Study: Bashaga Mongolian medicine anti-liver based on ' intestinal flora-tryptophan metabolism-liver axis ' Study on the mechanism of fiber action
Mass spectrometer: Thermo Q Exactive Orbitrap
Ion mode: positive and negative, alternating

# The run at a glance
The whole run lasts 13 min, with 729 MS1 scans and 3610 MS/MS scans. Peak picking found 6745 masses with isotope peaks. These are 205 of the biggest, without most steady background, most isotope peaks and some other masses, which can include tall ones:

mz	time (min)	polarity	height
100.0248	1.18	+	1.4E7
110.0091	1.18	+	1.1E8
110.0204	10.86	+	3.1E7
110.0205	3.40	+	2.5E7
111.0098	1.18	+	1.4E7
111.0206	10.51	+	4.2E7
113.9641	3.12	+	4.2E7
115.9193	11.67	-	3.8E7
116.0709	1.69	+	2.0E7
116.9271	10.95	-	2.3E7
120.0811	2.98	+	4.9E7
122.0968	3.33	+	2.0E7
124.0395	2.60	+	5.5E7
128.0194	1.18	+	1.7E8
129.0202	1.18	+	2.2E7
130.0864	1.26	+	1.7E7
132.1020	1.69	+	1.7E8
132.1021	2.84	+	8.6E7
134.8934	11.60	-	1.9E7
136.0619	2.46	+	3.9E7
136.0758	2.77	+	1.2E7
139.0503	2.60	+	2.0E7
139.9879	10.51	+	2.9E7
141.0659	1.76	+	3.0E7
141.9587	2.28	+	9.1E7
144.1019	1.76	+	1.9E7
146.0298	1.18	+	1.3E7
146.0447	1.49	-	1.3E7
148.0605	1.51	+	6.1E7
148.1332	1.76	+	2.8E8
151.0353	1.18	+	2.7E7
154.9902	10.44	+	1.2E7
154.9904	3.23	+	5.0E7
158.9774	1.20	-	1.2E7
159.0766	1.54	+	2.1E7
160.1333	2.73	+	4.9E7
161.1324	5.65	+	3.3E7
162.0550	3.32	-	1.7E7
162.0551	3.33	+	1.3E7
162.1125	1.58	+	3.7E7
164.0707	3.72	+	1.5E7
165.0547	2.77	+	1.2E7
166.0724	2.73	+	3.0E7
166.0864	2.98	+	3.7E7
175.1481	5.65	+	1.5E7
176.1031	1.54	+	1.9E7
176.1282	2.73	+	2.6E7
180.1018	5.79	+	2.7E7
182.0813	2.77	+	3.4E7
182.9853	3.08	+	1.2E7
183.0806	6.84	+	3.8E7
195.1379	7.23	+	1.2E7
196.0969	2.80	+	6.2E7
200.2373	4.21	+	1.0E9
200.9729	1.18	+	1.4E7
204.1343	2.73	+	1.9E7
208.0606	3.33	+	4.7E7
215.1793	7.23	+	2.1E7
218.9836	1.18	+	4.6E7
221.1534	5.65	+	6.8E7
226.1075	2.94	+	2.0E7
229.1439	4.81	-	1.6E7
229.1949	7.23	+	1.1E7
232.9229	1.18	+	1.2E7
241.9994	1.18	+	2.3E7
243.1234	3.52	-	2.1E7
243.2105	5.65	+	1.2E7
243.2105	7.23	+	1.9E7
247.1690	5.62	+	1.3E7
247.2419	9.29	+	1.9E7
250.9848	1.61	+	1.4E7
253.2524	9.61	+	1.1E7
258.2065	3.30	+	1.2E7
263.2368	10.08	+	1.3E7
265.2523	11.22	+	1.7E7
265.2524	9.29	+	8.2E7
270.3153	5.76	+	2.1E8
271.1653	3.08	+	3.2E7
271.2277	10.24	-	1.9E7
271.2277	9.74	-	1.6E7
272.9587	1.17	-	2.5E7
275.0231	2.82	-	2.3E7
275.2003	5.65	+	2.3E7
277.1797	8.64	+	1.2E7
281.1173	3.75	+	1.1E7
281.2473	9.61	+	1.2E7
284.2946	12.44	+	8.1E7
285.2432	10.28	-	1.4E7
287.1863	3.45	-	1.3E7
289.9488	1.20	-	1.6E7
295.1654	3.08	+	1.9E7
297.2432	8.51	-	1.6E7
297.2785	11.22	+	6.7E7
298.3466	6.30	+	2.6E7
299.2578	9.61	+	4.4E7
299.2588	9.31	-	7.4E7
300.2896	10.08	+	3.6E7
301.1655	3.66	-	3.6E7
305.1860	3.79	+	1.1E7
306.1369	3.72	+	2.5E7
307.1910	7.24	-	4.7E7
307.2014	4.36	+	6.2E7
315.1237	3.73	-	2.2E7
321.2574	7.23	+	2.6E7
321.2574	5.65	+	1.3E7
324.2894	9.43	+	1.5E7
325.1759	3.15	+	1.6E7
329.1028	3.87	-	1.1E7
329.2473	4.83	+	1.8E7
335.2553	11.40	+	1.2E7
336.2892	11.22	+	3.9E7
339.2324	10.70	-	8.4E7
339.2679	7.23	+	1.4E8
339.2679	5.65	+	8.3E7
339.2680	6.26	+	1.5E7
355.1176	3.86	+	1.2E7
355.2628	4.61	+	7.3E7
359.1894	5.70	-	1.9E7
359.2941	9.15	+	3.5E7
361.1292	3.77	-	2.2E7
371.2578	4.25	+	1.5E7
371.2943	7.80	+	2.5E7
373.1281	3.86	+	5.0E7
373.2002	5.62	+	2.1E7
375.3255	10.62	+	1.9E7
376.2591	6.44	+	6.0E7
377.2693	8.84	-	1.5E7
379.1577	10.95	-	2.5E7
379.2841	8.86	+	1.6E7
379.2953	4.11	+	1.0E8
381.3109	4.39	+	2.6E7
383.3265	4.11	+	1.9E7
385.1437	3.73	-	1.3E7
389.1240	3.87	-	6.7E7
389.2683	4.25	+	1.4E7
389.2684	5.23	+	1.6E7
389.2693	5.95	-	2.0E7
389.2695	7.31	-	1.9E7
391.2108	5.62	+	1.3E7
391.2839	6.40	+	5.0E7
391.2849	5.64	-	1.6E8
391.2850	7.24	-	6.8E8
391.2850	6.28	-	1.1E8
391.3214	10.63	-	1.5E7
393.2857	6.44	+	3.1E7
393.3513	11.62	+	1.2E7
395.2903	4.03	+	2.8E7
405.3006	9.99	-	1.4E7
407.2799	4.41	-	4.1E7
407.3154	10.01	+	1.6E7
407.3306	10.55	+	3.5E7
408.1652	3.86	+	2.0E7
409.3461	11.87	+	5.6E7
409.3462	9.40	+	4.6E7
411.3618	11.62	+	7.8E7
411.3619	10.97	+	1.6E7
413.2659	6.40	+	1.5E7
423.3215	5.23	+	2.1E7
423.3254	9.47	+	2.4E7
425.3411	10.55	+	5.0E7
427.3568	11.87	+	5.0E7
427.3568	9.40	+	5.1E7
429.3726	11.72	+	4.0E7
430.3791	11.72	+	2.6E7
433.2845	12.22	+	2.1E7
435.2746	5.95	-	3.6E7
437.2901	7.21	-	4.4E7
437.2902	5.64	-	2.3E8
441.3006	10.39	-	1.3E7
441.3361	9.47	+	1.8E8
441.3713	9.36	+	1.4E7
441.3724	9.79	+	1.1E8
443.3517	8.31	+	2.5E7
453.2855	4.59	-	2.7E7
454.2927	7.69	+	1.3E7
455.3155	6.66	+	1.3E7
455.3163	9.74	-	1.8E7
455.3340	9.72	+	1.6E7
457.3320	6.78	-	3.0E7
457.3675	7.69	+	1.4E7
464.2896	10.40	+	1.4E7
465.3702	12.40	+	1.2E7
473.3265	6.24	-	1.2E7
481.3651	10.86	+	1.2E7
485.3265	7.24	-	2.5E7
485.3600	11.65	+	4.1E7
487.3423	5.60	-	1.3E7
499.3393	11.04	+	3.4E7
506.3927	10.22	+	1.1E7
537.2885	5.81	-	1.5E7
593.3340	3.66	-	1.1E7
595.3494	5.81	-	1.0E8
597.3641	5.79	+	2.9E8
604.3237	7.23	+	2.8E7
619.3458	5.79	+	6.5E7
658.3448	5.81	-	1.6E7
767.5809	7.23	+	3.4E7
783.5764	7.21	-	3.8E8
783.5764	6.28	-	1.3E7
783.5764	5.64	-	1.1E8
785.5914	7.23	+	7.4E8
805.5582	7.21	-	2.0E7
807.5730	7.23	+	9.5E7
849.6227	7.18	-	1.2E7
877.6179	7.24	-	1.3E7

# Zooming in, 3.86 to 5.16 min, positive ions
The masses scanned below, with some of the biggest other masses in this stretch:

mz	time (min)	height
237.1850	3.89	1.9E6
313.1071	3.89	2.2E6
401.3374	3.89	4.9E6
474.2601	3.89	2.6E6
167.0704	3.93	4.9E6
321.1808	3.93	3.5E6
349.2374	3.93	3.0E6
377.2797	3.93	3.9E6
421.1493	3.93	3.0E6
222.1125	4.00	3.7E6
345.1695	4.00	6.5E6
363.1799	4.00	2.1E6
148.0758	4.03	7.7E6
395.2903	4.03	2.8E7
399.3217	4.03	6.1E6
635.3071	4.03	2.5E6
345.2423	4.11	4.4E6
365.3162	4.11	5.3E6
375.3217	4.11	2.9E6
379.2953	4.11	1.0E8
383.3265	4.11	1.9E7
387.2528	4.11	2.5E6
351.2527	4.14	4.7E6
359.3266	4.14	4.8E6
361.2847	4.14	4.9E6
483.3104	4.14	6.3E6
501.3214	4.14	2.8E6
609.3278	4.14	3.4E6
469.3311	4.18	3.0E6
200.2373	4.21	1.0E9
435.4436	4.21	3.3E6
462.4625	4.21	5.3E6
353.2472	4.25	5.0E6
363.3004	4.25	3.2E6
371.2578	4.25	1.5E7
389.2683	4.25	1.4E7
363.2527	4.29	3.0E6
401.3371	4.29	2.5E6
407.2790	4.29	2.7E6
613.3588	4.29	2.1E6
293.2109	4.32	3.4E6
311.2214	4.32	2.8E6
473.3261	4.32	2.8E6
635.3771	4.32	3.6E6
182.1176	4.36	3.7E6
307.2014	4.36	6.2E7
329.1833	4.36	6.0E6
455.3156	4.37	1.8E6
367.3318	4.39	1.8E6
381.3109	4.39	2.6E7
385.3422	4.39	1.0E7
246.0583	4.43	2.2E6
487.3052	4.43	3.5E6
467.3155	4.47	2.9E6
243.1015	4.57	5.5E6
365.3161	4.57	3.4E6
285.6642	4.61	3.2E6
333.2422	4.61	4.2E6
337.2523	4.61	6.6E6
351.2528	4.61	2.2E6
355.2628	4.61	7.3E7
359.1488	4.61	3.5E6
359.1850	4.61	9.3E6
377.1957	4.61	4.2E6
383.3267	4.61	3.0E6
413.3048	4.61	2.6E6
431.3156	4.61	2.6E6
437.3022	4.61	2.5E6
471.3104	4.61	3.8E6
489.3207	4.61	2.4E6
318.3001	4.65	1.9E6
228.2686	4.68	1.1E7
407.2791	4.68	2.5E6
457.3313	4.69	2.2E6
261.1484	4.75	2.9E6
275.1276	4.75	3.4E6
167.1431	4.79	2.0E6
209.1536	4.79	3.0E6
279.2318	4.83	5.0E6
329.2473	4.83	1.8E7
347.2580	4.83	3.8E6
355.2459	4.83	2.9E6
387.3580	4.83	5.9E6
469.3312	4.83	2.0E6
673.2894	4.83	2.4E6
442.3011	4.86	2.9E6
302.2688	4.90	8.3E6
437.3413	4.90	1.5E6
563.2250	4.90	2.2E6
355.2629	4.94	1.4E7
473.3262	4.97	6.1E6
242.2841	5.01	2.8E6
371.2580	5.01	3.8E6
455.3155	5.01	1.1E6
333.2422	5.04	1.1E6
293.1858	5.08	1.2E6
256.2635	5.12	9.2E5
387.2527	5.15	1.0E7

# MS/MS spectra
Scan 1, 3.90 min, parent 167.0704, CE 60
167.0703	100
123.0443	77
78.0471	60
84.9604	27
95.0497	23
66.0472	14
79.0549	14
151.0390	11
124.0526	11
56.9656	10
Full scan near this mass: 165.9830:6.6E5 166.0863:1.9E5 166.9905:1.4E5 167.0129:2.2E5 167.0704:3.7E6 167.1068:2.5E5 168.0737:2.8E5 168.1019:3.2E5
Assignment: Composition C9H11O3+; not identified further.

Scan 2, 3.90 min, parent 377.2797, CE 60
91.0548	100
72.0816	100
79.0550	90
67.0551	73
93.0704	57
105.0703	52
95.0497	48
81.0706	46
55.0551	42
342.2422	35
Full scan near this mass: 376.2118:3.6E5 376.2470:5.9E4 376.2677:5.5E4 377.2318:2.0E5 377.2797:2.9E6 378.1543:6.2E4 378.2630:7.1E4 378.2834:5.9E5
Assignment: Tentative composition C22H37N2O3+.

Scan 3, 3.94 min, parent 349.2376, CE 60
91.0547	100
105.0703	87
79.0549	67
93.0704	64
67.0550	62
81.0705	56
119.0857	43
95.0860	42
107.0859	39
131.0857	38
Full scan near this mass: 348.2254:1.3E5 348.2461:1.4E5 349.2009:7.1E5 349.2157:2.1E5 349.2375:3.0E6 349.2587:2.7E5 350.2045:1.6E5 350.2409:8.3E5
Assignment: Composition C21H33O4+; not identified further.

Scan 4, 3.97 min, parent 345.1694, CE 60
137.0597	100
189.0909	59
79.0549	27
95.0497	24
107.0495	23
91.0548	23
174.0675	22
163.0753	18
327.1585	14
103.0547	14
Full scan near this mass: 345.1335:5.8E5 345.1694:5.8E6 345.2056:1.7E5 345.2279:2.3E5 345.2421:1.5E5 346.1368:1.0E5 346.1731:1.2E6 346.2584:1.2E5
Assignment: Composition C20H25O5+; not identified further.

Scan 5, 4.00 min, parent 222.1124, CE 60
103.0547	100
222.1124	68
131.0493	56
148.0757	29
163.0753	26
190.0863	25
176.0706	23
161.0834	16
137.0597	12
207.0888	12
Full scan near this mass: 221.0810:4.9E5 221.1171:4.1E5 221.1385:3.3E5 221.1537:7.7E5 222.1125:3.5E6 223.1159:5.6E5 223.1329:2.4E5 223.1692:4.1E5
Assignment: Composition C12H16NO3+; not identified further.
Possible structures for C12H15NO3 [M+H]+ (probability): N-[3-(4-hydroxy-3-methoxyphenyl)prop-2-enyl]acetamide, COc1cc(C=CCNC(C)=O)ccc1O (28%); other (72%)

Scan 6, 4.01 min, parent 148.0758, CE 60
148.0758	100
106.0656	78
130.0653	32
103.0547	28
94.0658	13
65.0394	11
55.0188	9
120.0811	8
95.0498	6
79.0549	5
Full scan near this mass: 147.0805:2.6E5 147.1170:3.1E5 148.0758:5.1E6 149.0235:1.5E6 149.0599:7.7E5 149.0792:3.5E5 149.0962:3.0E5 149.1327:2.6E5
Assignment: Composition C9H10NO+; not identified further. Likely class: Quinolines and derivatives. Possibly formed in the source.

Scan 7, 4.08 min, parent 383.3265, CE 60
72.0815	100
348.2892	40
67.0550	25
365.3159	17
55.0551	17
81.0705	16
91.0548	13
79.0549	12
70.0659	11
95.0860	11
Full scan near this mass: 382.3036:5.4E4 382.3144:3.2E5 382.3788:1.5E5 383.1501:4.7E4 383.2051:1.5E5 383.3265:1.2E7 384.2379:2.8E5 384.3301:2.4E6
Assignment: Ion C22H43N2O3+, likely [M+H]+ of C22H42N2O3; structure open.

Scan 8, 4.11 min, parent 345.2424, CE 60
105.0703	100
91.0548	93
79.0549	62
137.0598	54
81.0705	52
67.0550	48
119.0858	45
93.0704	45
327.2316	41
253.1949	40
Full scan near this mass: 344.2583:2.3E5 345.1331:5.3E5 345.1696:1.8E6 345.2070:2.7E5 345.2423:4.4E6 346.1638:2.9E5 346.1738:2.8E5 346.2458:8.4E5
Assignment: Composition C22H33O3+; not identified further.

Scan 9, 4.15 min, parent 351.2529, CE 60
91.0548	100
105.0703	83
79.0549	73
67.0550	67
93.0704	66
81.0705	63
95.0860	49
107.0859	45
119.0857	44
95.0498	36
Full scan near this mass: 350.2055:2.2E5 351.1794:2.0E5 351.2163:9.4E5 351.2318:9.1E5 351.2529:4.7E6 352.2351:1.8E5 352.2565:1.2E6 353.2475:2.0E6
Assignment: Ion C21H35O4+, likely [M+H]+ of C21H34O4; structure open.
Possible structures for C21H34O4 [M+H]+ (probability): Tetrahydrocorticosterone, CC12CC(O)C3C(CCC4CC(O)CCC43C)C1CCC2C(=O)CO (24%); other (76%)

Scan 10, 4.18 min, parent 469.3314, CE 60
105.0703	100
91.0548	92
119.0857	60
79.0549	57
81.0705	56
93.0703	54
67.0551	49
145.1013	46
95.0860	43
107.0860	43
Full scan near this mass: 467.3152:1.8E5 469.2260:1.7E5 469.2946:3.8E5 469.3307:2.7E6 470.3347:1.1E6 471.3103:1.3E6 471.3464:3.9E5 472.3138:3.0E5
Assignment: Composition C30H45O4+; not identified further.

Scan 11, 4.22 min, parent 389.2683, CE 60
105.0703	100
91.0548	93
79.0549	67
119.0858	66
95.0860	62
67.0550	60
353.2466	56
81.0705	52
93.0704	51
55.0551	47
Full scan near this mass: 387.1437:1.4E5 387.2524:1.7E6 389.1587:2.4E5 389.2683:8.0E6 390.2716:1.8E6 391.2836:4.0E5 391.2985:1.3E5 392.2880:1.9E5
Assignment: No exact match. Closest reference: Gitoxigenin, CC12CCC(O)CC1CCC1C2CCC2(C)C(C3=CC(=O)OC3)C(O)CC12O ([M+H-H2O]+ 373.2373), shifted by +16.0313 (+CH4). 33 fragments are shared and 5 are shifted. Ion formula C24H37O4+. The link is tentative.

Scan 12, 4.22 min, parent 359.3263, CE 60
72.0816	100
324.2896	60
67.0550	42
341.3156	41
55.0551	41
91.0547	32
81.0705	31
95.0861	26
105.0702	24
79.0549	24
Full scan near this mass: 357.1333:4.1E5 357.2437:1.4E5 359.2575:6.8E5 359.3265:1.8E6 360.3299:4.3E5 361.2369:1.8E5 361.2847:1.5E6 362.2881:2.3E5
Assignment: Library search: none. No formula scored well. Losses from the precursor: H2O + NH3 to 324.2896. Small ions: 95.0861 C7H11+, 91.0547 C7H7+, 81.0705 C6H9+, 72.0816 C4H10N+, 67.0550 C5H7+.

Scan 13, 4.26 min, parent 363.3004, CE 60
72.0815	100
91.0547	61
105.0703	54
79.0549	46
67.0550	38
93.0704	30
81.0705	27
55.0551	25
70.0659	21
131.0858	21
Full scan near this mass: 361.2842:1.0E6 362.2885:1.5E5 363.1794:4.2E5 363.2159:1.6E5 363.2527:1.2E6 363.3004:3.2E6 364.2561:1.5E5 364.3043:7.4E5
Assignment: Tentative composition C22H39N2O2+.

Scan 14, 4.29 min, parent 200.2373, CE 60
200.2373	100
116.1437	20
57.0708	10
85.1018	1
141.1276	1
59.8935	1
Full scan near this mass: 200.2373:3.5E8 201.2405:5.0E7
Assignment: Composition C13H30N+; not identified further. Likely class: Organonitrogen compounds.

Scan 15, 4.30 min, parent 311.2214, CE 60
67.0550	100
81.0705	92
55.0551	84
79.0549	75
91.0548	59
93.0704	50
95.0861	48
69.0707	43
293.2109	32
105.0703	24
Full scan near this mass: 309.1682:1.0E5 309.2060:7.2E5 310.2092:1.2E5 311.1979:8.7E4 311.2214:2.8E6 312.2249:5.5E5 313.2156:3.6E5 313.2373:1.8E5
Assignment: Composition C18H31O4+; not identified further.
Possible structures for C18H30O4 [M+H]+ (probability): Sterebin A, CC(=O)C=CC1C(C)(O)C(O)C(O)C2C(C)(C)CCCC21C (24%); other (76%)

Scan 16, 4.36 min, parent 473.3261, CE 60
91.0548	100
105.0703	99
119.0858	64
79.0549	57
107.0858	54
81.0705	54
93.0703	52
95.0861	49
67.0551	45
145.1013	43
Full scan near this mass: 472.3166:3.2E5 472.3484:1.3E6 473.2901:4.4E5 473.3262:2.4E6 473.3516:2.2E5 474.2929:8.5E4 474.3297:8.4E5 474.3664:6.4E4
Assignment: Composition C29H45O5+; not identified further.

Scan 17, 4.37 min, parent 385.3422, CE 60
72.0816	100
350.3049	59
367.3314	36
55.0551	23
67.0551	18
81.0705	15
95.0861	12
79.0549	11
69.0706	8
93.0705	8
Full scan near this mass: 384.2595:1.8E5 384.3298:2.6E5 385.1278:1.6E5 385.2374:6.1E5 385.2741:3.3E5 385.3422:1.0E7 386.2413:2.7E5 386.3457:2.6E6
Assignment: Ion C22H45N2O3+, likely [M+H]+ of C22H44N2O3; structure open. Likely class: Fatty Acyls.

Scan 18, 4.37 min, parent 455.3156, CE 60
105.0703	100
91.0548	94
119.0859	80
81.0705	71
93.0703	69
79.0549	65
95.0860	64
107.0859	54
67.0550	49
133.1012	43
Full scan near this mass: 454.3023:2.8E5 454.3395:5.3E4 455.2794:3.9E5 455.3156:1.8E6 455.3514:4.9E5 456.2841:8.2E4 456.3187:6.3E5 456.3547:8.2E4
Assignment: Composition C29H43O4+; not identified further.

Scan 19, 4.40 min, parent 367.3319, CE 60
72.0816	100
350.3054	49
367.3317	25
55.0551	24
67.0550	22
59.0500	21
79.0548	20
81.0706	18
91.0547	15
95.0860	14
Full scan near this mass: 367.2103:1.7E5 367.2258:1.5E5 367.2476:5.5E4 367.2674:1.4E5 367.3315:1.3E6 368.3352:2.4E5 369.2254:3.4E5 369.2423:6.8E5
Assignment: Comes out with scan 17, and together they fit one molecule, C22H44N2O3, as [M+H]+ there and [M+H-H2O]+ here. So this ion is probably C22H43N2O2+.

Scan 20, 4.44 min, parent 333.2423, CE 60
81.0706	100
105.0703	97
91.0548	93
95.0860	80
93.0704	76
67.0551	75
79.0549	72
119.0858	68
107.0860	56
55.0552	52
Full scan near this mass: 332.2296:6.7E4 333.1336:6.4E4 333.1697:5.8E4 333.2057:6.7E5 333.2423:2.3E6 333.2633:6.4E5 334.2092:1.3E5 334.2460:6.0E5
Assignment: Composition C21H33O3+; not identified further.

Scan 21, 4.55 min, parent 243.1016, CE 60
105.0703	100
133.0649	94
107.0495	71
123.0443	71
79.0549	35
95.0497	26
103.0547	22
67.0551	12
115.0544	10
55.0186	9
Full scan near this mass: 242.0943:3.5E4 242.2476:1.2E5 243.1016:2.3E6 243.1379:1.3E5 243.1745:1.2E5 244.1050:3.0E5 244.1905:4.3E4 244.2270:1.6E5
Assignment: [M+H]+ of Equol (C15H14O3); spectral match. Oc1ccc(C2COc3cc(O)ccc3C2)cc1. Class: Phenylpropanoids and polyketides > Isoflavonoids.

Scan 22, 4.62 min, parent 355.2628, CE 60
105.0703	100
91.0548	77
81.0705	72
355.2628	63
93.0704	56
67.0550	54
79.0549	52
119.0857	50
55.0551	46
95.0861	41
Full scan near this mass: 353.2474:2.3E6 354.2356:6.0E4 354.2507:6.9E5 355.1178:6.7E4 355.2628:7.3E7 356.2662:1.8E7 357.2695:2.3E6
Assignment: Composition C24H35O2+; not identified further. Likely class: Steroids and steroid derivatives.

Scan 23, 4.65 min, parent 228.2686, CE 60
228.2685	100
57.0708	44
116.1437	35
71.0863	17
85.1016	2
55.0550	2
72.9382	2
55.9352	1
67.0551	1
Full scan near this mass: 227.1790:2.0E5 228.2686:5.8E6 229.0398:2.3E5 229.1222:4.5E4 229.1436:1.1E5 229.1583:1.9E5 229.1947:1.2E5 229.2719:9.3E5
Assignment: Composition C15H34N+; not identified further. Likely class: Organonitrogen compounds.

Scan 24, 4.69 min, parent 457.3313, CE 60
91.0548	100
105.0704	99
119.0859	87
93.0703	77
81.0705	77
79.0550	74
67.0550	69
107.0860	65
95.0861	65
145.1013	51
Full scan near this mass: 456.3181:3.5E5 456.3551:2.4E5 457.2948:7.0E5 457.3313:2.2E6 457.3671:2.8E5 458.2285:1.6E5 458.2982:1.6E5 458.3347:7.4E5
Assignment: Composition C29H45O4+; not identified further.

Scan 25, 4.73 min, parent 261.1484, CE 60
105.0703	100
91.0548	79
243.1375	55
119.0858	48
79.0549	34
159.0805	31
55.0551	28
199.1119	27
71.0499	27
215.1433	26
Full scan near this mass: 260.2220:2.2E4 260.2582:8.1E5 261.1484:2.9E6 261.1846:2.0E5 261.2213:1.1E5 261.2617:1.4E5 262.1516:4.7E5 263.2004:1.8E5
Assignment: Composition C16H21O3+; not identified further.

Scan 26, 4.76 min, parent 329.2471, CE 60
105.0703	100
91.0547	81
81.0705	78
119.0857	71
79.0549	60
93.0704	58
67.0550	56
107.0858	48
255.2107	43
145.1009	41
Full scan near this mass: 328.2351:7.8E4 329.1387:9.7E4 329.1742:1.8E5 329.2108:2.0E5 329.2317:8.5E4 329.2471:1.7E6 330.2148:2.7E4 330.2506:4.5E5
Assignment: Composition C22H33O2+; not identified further. Likely class: Fatty Acyls.

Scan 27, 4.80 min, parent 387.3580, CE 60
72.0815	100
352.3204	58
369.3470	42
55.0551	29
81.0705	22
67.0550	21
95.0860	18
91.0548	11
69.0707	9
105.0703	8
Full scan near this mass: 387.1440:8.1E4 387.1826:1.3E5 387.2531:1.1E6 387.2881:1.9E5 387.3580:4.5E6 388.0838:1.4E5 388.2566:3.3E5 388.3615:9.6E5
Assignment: Ion C22H47N2O3+, likely [M+H]+ of C22H46N2O3; structure open.

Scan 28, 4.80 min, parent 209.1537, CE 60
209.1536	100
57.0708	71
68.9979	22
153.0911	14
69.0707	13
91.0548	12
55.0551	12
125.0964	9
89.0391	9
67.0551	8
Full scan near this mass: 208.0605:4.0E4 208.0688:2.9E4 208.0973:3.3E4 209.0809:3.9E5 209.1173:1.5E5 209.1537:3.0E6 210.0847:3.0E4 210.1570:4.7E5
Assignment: Composition C13H21O2+; not identified further.

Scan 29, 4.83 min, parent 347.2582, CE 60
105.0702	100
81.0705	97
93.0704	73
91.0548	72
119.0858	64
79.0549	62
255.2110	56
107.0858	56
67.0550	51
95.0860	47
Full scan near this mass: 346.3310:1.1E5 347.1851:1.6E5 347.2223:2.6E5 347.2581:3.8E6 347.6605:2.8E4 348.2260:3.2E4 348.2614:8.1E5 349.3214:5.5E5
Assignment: Composition C22H35O3+; not identified further. Likely class: Steroids and steroid derivatives.

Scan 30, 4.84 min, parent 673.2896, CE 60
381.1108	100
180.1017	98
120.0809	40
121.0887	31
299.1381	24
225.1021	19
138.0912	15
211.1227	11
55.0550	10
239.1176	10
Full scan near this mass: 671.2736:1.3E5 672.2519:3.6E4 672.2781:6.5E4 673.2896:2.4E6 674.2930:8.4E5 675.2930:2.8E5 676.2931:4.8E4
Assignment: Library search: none. No formula scored well. Small ions: 120.0809 C8H10N+.

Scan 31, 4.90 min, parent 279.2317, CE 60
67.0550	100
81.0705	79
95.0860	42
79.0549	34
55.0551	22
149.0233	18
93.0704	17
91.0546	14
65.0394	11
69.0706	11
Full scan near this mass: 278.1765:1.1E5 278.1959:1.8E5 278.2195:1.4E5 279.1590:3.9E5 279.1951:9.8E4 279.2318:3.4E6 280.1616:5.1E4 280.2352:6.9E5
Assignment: Composition C18H31O2+; not identified further. Likely class: Fatty Acyls.

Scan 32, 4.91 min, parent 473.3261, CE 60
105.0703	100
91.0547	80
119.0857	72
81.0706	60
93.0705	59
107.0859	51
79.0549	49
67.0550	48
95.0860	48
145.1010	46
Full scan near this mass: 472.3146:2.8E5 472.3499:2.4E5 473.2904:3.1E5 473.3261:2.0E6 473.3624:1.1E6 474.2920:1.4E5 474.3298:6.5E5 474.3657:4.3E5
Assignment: Composition C29H45O5+; not identified further.

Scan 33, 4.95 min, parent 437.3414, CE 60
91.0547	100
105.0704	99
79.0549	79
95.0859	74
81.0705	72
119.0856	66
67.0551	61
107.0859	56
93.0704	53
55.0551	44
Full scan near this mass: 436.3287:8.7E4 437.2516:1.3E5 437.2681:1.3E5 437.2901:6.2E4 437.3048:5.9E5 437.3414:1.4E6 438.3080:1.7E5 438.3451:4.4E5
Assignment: Composition C30H45O2+; not identified further. Likely class: Prenol lipids.

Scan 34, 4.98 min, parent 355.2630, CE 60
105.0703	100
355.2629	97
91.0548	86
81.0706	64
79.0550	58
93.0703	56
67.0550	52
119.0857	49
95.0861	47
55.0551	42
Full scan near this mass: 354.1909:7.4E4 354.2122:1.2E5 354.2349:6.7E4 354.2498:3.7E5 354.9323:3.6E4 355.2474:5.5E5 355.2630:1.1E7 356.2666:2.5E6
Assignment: Composition C24H35O2+; not identified further. Likely class: Steroids and steroid derivatives.

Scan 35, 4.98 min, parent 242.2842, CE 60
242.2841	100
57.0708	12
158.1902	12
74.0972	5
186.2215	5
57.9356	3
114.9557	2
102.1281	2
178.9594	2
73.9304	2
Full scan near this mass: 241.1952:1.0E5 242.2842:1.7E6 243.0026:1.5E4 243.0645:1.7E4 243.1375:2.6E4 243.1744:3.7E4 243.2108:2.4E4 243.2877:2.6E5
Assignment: Composition C16H36N+; not identified further. Likely class: Organonitrogen compounds.

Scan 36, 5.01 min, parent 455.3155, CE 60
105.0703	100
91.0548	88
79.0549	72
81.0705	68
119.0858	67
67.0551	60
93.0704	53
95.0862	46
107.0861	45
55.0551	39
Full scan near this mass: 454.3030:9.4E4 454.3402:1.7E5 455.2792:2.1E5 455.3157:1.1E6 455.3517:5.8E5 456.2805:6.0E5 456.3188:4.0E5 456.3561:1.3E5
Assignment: Composition C29H43O4+; not identified further.

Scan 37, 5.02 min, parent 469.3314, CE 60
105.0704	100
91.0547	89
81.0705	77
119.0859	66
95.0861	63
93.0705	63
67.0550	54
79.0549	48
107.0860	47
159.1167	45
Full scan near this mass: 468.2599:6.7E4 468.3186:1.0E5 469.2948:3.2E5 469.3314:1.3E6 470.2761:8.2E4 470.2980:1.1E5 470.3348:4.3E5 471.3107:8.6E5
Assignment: Composition C30H45O4+; not identified further.

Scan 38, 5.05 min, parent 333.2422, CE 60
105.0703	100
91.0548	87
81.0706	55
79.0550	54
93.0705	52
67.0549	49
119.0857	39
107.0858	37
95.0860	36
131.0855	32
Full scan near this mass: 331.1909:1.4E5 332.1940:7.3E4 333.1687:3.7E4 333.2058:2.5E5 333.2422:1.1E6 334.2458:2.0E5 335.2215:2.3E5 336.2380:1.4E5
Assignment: Composition C21H33O3+; not identified further.

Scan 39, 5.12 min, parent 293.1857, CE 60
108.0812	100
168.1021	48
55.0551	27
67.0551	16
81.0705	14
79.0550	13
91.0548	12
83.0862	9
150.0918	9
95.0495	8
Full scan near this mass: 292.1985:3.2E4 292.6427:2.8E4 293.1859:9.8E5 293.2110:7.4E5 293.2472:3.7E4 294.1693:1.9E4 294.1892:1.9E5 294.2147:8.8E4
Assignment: Tentative composition C16H25N2O3+. This spectrum alone may not be enough to confirm it.

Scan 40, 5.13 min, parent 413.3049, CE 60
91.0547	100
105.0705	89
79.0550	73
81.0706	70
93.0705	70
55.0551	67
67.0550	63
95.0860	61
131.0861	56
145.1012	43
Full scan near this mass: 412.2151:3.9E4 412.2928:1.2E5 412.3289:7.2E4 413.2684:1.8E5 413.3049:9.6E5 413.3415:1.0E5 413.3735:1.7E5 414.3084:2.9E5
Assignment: Composition C27H41O3+; not identified further. Likely class: Steroids and steroid derivatives.

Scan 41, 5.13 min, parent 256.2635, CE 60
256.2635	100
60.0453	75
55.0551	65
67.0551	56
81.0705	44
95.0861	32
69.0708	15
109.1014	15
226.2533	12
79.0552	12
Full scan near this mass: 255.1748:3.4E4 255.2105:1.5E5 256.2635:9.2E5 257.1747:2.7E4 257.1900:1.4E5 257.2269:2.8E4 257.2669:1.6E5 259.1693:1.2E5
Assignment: Ion C16H34NO+, likely [M+H]+ of C16H33NO; structure open.

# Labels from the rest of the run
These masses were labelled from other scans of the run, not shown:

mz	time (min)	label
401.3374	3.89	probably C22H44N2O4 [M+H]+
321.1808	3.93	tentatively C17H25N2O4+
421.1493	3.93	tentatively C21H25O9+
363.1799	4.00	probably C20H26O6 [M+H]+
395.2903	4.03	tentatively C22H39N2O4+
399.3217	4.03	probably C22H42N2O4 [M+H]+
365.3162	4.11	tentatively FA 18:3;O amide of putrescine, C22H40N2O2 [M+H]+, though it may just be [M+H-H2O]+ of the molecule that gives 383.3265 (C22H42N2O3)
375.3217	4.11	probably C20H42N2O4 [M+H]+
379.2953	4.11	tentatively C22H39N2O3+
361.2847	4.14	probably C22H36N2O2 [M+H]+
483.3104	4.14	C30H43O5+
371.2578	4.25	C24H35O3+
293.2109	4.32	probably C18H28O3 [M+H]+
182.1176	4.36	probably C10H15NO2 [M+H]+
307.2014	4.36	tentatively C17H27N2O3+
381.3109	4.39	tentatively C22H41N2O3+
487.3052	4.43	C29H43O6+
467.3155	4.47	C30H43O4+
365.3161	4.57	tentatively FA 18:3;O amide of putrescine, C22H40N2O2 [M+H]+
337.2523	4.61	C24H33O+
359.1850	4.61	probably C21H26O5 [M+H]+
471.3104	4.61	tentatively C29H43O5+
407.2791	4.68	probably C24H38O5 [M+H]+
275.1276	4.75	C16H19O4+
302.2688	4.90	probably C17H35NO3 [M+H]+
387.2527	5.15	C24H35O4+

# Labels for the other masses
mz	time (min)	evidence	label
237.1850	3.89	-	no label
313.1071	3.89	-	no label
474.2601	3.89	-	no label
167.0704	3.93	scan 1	C9H11O3+
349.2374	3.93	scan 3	C21H33O4+
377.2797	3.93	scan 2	tentatively C22H37N2O3+
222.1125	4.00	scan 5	C12H16NO3+
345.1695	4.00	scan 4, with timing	probably [M+H-H2O]+ of the molecule that gives 363.1799 (C20H26O6)
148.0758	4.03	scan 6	C9H10NO+
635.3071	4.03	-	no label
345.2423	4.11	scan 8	C22H33O3+
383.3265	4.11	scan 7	probably C22H42N2O3 [M+H]+
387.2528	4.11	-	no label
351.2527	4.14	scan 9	probably C21H34O4 [M+H]+
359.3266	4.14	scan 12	no label
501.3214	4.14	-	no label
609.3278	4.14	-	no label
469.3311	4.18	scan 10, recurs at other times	C30H45O4+ (perhaps background, or a peak's tail)
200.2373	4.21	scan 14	C13H30N+
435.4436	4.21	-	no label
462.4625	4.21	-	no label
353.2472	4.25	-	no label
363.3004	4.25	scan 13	tentatively C22H39N2O2+
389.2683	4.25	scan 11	C24H37O4+
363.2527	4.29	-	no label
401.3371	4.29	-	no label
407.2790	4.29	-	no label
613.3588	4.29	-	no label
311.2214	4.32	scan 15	C18H31O4+
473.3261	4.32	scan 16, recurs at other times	C29H45O5+ (perhaps background, or a peak's tail)
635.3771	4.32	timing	probably [2M+Na]+ of the molecule that gives 307.2014 (tentatively C17H26N2O3)
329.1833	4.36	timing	probably [M+Na]+ of the molecule that gives 307.2014 (tentatively C17H26N2O3)
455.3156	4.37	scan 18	C29H43O4+
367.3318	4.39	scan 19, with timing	probably [M+H-H2O]+ of the molecule that gives 385.3422 (C22H44N2O3)
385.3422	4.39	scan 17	probably C22H44N2O3 [M+H]+
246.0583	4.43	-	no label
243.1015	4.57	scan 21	putatively Equol, C15H14O3 [M+H]+
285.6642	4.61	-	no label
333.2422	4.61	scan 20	C21H33O3+
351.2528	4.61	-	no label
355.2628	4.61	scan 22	C24H35O2+
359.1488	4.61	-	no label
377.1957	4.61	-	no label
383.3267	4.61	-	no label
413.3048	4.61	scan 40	C27H41O3+
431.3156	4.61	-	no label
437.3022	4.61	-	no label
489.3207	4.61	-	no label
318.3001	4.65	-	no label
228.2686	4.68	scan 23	C15H34N+
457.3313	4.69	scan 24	C29H45O4+
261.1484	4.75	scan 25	C16H21O3+
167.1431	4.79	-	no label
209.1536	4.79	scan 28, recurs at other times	C13H21O2+ (perhaps background, or a peak's tail)
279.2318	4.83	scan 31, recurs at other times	C18H31O2+ (perhaps background, or a peak's tail)
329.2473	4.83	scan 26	C22H33O2+
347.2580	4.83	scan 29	C22H35O3+
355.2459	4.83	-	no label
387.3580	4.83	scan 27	probably C22H46N2O3 [M+H]+
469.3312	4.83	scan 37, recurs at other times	C30H45O4+ (perhaps background, or a peak's tail)
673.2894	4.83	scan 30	no label
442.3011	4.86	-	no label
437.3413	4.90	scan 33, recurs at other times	C30H45O2+ (perhaps background, or a peak's tail)
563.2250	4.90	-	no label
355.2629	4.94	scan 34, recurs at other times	C24H35O2+ (perhaps background, or a peak's tail)
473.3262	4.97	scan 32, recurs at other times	C29H45O5+ (perhaps background, or a peak's tail)
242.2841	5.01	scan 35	C16H36N+
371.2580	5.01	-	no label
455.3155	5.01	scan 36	C29H43O4+
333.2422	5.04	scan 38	C21H33O3+
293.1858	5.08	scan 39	tentatively C16H25N2O3+
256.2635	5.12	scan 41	probably C16H33NO [M+H]+

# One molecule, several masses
- At 4.00 min, 2 masses probably come from one molecule, C20H26O6: 363.1799 [M+H]+ and 345.1695 [M+H-H2O]+.
- At 4.36 min, 3 masses probably come from one molecule, C17H26N2O3: 307.2014 [M+H]+, 329.1833 [M+Na]+ and 635.3771 [2M+Na]+.
- At 4.39 min, 2 masses probably come from one molecule, C22H44N2O3: 385.3422 [M+H]+ and 367.3318 [M+H-H2O]+.